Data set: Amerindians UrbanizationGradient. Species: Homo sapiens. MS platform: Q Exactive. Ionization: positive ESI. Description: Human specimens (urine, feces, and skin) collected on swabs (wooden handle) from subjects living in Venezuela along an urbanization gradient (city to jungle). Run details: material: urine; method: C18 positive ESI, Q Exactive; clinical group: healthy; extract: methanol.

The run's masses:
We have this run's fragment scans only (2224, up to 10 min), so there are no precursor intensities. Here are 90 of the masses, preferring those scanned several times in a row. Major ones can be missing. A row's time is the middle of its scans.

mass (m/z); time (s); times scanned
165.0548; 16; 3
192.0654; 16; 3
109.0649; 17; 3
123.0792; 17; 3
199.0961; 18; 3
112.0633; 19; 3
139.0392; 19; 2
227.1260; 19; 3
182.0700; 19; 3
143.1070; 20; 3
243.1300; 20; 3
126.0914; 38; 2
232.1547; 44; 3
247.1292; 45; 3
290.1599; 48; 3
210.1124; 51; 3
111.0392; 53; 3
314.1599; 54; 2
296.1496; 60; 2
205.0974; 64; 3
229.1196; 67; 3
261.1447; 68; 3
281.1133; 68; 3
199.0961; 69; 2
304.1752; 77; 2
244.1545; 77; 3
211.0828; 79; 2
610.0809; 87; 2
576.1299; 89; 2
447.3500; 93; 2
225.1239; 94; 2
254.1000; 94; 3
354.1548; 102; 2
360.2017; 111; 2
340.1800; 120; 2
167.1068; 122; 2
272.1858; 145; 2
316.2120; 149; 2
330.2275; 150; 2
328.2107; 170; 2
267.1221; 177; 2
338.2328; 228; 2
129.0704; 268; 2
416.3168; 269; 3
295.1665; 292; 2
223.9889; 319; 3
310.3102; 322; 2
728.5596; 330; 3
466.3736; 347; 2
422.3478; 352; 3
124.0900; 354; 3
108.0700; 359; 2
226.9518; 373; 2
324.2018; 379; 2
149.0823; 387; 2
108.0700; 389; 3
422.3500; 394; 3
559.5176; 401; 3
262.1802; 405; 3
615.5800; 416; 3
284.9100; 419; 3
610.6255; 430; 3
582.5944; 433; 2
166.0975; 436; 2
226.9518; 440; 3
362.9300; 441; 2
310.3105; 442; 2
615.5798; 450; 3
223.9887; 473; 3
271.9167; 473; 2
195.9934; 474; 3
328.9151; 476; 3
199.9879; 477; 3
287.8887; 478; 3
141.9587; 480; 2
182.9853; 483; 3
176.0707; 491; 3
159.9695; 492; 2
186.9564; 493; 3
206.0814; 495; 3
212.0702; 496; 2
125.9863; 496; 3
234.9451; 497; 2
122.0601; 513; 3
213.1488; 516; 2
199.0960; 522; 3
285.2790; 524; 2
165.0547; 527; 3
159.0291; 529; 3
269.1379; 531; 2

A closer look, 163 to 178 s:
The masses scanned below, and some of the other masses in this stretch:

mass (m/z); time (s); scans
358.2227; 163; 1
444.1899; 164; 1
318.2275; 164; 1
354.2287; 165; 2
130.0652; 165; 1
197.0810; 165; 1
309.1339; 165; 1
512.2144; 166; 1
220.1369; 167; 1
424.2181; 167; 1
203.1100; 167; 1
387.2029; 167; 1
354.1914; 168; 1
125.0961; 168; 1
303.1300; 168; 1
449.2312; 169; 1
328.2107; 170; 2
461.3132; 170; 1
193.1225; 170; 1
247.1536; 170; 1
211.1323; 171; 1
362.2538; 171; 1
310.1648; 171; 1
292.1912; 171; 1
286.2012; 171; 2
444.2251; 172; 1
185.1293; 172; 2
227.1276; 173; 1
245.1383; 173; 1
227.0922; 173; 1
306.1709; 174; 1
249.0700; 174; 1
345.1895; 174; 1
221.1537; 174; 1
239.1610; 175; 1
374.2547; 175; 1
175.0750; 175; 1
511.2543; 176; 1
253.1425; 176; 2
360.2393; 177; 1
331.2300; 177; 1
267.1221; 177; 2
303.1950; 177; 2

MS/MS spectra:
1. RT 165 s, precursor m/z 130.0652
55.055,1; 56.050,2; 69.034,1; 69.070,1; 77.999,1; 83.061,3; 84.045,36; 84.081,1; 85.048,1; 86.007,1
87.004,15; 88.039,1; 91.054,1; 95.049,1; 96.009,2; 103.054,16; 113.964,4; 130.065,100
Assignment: Composition C9H8N+; not identified further. This scan alone may not settle the call.

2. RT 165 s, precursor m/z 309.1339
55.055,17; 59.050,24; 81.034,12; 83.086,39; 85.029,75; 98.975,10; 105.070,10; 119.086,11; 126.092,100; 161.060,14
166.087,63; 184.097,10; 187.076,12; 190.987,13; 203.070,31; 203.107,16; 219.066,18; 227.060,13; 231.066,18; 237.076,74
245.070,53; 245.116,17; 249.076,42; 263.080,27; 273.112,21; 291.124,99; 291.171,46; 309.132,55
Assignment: Best ion formula, uncertain: C16H21O6+.
Assigned peaks:
309.132: C16H21O6+ precursor
291.124: C16H19O5+
273.112: C16H17O4+
249.076: C13H13O5+
237.076: C12H13O5+
231.066: C13H11O4+
219.066: C12H11O4+
203.107: C13H15O2+
203.070: C12H11O3+
187.076: C12H11O2+
161.060: C10H9O2+
119.086: C9H11+
105.070: C8H9+
85.029: C4H5O2+
83.086: C6H11+
81.034: C5H5O+
59.050: C3H7O+
55.055: C4H7+

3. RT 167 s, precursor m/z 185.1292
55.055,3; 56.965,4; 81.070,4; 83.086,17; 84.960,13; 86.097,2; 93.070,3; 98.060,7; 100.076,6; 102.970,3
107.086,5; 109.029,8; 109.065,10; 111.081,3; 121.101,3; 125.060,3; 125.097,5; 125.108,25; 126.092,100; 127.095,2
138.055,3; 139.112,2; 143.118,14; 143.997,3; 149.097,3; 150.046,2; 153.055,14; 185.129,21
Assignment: Likely formula C9H16N2O2 ([M+H]+, ion C9H17N2O2+).
Chance of each structure for C9H16N2O2 [M+H]+:
N-[3-(2-oxopyrrolidin-1-yl)propyl]acetamide, CC(=O)NCCCN1CCCC1=O: 0.35
something else: 0.65
Assigned peaks:
185.129: C9H17N2O2+ precursor
143.118: C7H15N2O+
126.092: C7H12NO+
125.108: C7H13N2+
125.097: C8H13O+
109.065: C7H9O+
107.086: C8H11+
100.076: C5H10NO+
98.060: C5H8NO+
83.086: C6H11+
81.070: C6H9+

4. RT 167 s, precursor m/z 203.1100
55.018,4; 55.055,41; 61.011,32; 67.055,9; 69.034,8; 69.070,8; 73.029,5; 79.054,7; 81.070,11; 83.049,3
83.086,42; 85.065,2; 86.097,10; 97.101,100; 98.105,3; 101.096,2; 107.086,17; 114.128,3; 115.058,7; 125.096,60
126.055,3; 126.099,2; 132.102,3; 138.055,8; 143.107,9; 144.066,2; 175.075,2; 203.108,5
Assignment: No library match. Formula: undetermined. By mass alone: 97.101 C7H13+, 83.086 C6H11+, 81.070 C6H9+, 69.070 C5H9+, 69.034 C4H5O+, 67.055 C5H7+, 55.055 C4H7+.

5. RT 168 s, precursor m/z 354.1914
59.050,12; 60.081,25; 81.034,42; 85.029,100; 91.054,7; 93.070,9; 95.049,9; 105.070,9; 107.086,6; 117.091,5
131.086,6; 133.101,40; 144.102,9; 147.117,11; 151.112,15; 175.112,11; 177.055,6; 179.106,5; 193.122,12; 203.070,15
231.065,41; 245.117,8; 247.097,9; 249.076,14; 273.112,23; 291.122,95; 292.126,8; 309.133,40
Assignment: Best ion formula, uncertain: C18H28NO6+.
Assigned peaks:
309.133: C16H21O6+
291.122: C16H19O5+
273.112: C16H17O4+
245.117: C15H17O3+
193.122: C12H17O2+
177.055: C10H9O3+
175.112: C12H15O+
151.112: C10H15O+
147.117: C11H15+
144.102: C7H14NO2+
133.101: C10H13+
131.086: C10H11+
117.091: C6H13O2+
107.086: C8H11+
105.070: C8H9+
95.049: C6H7O+
93.070: C7H9+
91.054: C7H7+
85.029: C4H5O2+
81.034: C5H5O+
60.081: C3H10N+
59.050: C3H7O+

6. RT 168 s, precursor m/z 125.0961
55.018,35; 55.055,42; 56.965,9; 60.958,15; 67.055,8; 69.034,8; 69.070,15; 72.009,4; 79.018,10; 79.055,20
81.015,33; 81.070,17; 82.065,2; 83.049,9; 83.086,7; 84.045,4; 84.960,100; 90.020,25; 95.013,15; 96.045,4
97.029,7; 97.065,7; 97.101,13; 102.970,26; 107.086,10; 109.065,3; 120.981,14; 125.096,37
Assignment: Composition C8H13O+; not identified further. Much of the strong signal is not assigned to this ion.

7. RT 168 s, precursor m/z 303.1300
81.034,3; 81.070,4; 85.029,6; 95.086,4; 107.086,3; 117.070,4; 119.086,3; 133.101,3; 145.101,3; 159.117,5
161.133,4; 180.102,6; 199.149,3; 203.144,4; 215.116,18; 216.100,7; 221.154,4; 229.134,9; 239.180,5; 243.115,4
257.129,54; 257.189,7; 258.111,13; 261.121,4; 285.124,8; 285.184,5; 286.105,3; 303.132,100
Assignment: Best ion formula, uncertain: C14H20N2NaO4+. Another ion of the same compound would help confirm this.

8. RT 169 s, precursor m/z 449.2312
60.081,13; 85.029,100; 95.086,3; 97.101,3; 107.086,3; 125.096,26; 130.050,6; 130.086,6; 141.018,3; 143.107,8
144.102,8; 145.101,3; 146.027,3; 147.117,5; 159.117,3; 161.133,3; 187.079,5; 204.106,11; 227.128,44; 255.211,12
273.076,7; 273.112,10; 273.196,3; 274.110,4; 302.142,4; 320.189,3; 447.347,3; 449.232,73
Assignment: Likely formula C20H36N2O7S ([M+H]+, ion C20H37N2O7S+).
Chance of each structure for C20H36N2O7S [M+H]+:
CCCCCC(CC(=O)OC(CC(=O)[O-])C[N+](C)(C)C)SCC(NC(C)=O)C(=O)O (in silico): 0.11
something else: 0.89
Assigned peaks:
449.232: C20H37N2O7S+ precursor
302.142: C14H24NO4S+
274.110: C12H20NO4S+
273.112: C8H21N2O6S+
273.076: C7H17N2O7S+
255.211: C19H27+
227.128: C12H19O4+
204.106: C9H18NO2S+
187.079: C9H15O2S+
147.117: C11H15+
144.102: C7H14NO2+
143.107: C8H15O2+
130.086: C6H12NO2+
130.050: C5H8NO3+
125.096: C8H13O+
85.029: C4H5O2+
60.081: C3H10N+

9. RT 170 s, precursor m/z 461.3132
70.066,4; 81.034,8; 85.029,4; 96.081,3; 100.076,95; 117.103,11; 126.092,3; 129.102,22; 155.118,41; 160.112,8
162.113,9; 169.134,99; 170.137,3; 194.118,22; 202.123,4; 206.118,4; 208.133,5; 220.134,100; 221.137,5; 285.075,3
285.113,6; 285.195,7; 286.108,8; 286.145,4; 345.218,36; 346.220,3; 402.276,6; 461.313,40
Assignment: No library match. Formula candidates: C25H41N4O4+ 0.10. By mass alone: 162.113 C7H16NO3+, 160.112 C11H14N+, 117.103 C5H13N2O+, 81.034 C5H5O+.

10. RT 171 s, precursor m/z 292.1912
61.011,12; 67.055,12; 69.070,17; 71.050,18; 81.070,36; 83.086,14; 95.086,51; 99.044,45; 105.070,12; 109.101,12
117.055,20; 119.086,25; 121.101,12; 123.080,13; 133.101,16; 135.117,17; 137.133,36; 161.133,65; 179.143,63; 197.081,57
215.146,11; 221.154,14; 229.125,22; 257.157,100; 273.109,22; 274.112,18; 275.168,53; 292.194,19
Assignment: Best ion formula, uncertain: C17H26NO3+. Another ion of the same compound would help confirm this.
Assigned peaks:
292.194: C17H26NO3+ precursor
221.154: C14H21O2+
179.143: C12H19O+
161.133: C12H17+
137.133: C10H17+
135.117: C10H15+
133.101: C10H13+
123.080: C8H11O+
121.101: C9H13+
119.086: C9H11+
117.055: C5H9O3+
109.101: C8H13+
105.070: C8H9+
99.044: C5H7O2+
95.086: C7H11+
83.086: C6H11+
81.070: C6H9+
71.050: C4H7O+
69.070: C5H9+
67.055: C5H7+

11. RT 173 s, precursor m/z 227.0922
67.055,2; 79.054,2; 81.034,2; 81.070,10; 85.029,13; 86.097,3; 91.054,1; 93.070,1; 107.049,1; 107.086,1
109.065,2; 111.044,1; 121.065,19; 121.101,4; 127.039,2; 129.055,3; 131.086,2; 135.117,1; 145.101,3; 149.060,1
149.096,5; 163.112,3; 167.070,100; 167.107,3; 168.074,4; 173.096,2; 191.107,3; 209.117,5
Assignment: Likely formula C11H14O5 ([M+H]+, ion C11H15O5+).
Assigned peaks:
167.070: C9H11O3+
149.096: C10H13O+
121.101: C9H13+
121.065: C8H9O+
85.029: C4H5O2+
81.070: C6H9+

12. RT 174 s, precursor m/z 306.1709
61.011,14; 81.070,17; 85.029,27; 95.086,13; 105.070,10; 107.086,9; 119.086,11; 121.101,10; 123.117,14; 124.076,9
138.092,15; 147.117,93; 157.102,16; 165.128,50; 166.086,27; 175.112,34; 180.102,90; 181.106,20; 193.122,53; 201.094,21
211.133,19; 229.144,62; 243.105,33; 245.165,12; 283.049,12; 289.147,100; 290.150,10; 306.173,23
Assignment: Best ion formula, uncertain: C17H24NO4+. This scan alone may not settle the call.
Assigned peaks:
306.173: C17H24NO4+ precursor
229.144: C12H21O4+
211.133: C12H19O3+
193.122: C12H17O2+
180.102: C10H14NO2+
175.112: C12H15O+
166.086: C9H12NO2+
165.128: C11H17O+
157.102: C12H13+
147.117: C11H15+
138.092: C8H12NO+
124.076: C7H10NO+
123.117: C9H15+
121.101: C9H13+
119.086: C9H11+
107.086: C8H11+
105.070: C8H9+
95.086: C7H11+
85.029: C4H5O2+
81.070: C6H9+

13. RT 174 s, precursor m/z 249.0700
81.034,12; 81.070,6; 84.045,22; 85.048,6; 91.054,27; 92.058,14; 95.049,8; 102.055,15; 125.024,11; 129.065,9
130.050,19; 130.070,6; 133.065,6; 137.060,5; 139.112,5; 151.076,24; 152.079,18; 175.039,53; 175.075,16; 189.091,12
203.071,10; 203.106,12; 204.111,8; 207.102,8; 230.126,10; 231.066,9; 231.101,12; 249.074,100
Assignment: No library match. Formula: undetermined. By mass alone: 129.065 C5H9N2O2+, 102.055 C4H8NO2+, 91.054 C7H7+, 84.045 C4H6NO+, 81.070 C6H9+, 81.034 C5H5O+. Commonly read as 91.054 (benzyl or tropylium), 84.045 (glutamate or glutamine fragment), though other structures fit.

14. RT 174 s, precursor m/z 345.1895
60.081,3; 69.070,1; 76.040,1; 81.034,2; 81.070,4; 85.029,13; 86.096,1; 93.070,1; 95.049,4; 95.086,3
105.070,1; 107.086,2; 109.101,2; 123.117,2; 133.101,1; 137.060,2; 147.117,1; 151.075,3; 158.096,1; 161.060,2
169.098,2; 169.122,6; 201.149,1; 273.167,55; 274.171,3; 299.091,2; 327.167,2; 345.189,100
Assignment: Best ion formula, uncertain: C15H30NaO7+. Another ion of the same compound would help confirm this.
Assigned peaks:
345.189: C15H30NaO7+ precursor
273.167: C12H26NaO5+
169.122: C10H17O2+
161.060: C10H9O2+
151.075: C9H11O2+
123.117: C9H15+
107.086: C8H11+
95.086: C7H11+
95.049: C6H7O+
85.029: C4H5O2+
81.070: C6H9+

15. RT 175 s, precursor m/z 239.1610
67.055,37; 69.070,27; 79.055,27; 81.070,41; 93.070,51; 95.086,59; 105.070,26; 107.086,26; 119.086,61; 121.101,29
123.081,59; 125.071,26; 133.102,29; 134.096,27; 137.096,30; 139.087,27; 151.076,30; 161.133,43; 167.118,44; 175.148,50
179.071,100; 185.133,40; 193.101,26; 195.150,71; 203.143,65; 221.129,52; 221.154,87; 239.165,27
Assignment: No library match. Formula: undetermined. By mass alone: 69.070 C5H9+.

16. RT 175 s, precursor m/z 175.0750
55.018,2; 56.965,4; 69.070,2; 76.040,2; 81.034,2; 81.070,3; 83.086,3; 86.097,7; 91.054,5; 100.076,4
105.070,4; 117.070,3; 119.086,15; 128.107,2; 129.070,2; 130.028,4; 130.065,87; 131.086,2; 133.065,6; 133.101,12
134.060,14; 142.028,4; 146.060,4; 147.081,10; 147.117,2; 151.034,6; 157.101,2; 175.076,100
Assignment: Best ion formula, uncertain: C11H11O2+.

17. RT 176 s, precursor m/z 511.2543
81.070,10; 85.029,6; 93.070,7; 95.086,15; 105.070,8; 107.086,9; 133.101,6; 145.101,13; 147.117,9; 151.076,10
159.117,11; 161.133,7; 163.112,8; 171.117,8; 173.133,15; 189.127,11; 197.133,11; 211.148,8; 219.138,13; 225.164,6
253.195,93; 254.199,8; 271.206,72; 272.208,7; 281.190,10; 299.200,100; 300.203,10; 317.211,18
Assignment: Likely formula C26H38O10 ([M+H]+, ion C26H39O10+).
Assigned peaks:
317.211: C20H29O3+
299.200: C20H27O2+
281.190: C20H25O+
271.206: C19H27O+
253.195: C19H25+
225.164: C17H21+
219.138: C14H19O2+
211.148: C16H19+
197.133: C15H17+
189.127: C13H17O+
173.133: C13H17+
171.117: C13H15+
163.112: C11H15O+
161.133: C12H17+
159.117: C12H15+
151.076: C9H11O2+
147.117: C11H15+
145.101: C11H13+
133.101: C10H13+
107.086: C8H11+
105.070: C8H9+
95.086: C7H11+
93.070: C7H9+
85.029: C4H5O2+
81.070: C6H9+

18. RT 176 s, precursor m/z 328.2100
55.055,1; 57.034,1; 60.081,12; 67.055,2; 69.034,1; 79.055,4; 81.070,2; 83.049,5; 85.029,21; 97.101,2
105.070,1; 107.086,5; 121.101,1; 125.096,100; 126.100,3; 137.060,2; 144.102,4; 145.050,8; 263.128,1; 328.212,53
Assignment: Best ion formula, uncertain: C17H30NO5+.
Assigned peaks:
328.212: C17H30NO5+ precursor
145.050: C6H9O4+
125.096: C8H13O+
107.086: C8H11+
85.029: C4H5O2+
83.049: C5H7O+
60.081: C3H10N+

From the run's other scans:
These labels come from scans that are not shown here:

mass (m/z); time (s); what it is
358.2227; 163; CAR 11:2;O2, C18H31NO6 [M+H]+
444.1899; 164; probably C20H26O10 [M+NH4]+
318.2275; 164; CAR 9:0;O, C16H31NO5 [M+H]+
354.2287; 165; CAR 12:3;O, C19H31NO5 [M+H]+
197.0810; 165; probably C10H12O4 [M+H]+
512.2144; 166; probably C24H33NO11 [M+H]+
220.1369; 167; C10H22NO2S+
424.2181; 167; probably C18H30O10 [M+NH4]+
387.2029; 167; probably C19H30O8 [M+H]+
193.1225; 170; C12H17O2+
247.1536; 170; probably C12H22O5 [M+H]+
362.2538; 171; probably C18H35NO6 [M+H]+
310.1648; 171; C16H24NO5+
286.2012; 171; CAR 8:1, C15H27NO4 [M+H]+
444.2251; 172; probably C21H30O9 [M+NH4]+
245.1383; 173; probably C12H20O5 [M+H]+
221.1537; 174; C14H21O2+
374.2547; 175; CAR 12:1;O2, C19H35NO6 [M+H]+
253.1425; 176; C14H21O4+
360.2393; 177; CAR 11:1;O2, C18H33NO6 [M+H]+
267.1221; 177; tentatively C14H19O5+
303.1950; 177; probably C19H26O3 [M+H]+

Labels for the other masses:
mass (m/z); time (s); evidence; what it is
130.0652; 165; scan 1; probably C9H8N+
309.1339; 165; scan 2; tentatively C16H21O6+
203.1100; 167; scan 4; unassigned
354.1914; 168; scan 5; tentatively C18H28NO6+
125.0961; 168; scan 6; probably C8H13O+ (the spectrum may be mixed)
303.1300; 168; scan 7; tentatively C14H20N2NaO4+
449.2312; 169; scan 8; probably C20H36N2O7S [M+H]+
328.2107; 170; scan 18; tentatively C17H30NO5+
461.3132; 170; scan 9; unassigned
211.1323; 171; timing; probably [M+H-2H2O]+ of the molecule that gives 247.1536 (C12H22O5)
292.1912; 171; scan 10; tentatively C17H26NO3+
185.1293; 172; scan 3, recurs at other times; probably C9H16N2O2 [M+H]+ (perhaps background, or a peak's tail)
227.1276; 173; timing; probably [M+H-H2O]+ of the molecule that gives 245.1383 (C12H20O5)
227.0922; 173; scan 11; probably C11H14O5 [M+H]+
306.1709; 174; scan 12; tentatively C17H24NO4+
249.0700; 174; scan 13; unassigned
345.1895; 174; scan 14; tentatively C15H30NaO7+
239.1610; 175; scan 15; unassigned
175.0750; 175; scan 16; tentatively C11H11O2+
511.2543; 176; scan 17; probably C26H38O10 [M+H]+
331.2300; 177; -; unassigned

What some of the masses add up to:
- At 170 s, 2 masses probably come from one molecule, C12H22O5: 247.1536 [M+H]+ and 211.1323 [M+H-2H2O]+.
- At 173 s, 2 masses probably come from one molecule, C12H20O5: 245.1383 [M+H]+ and 227.1276 [M+H-H2O]+.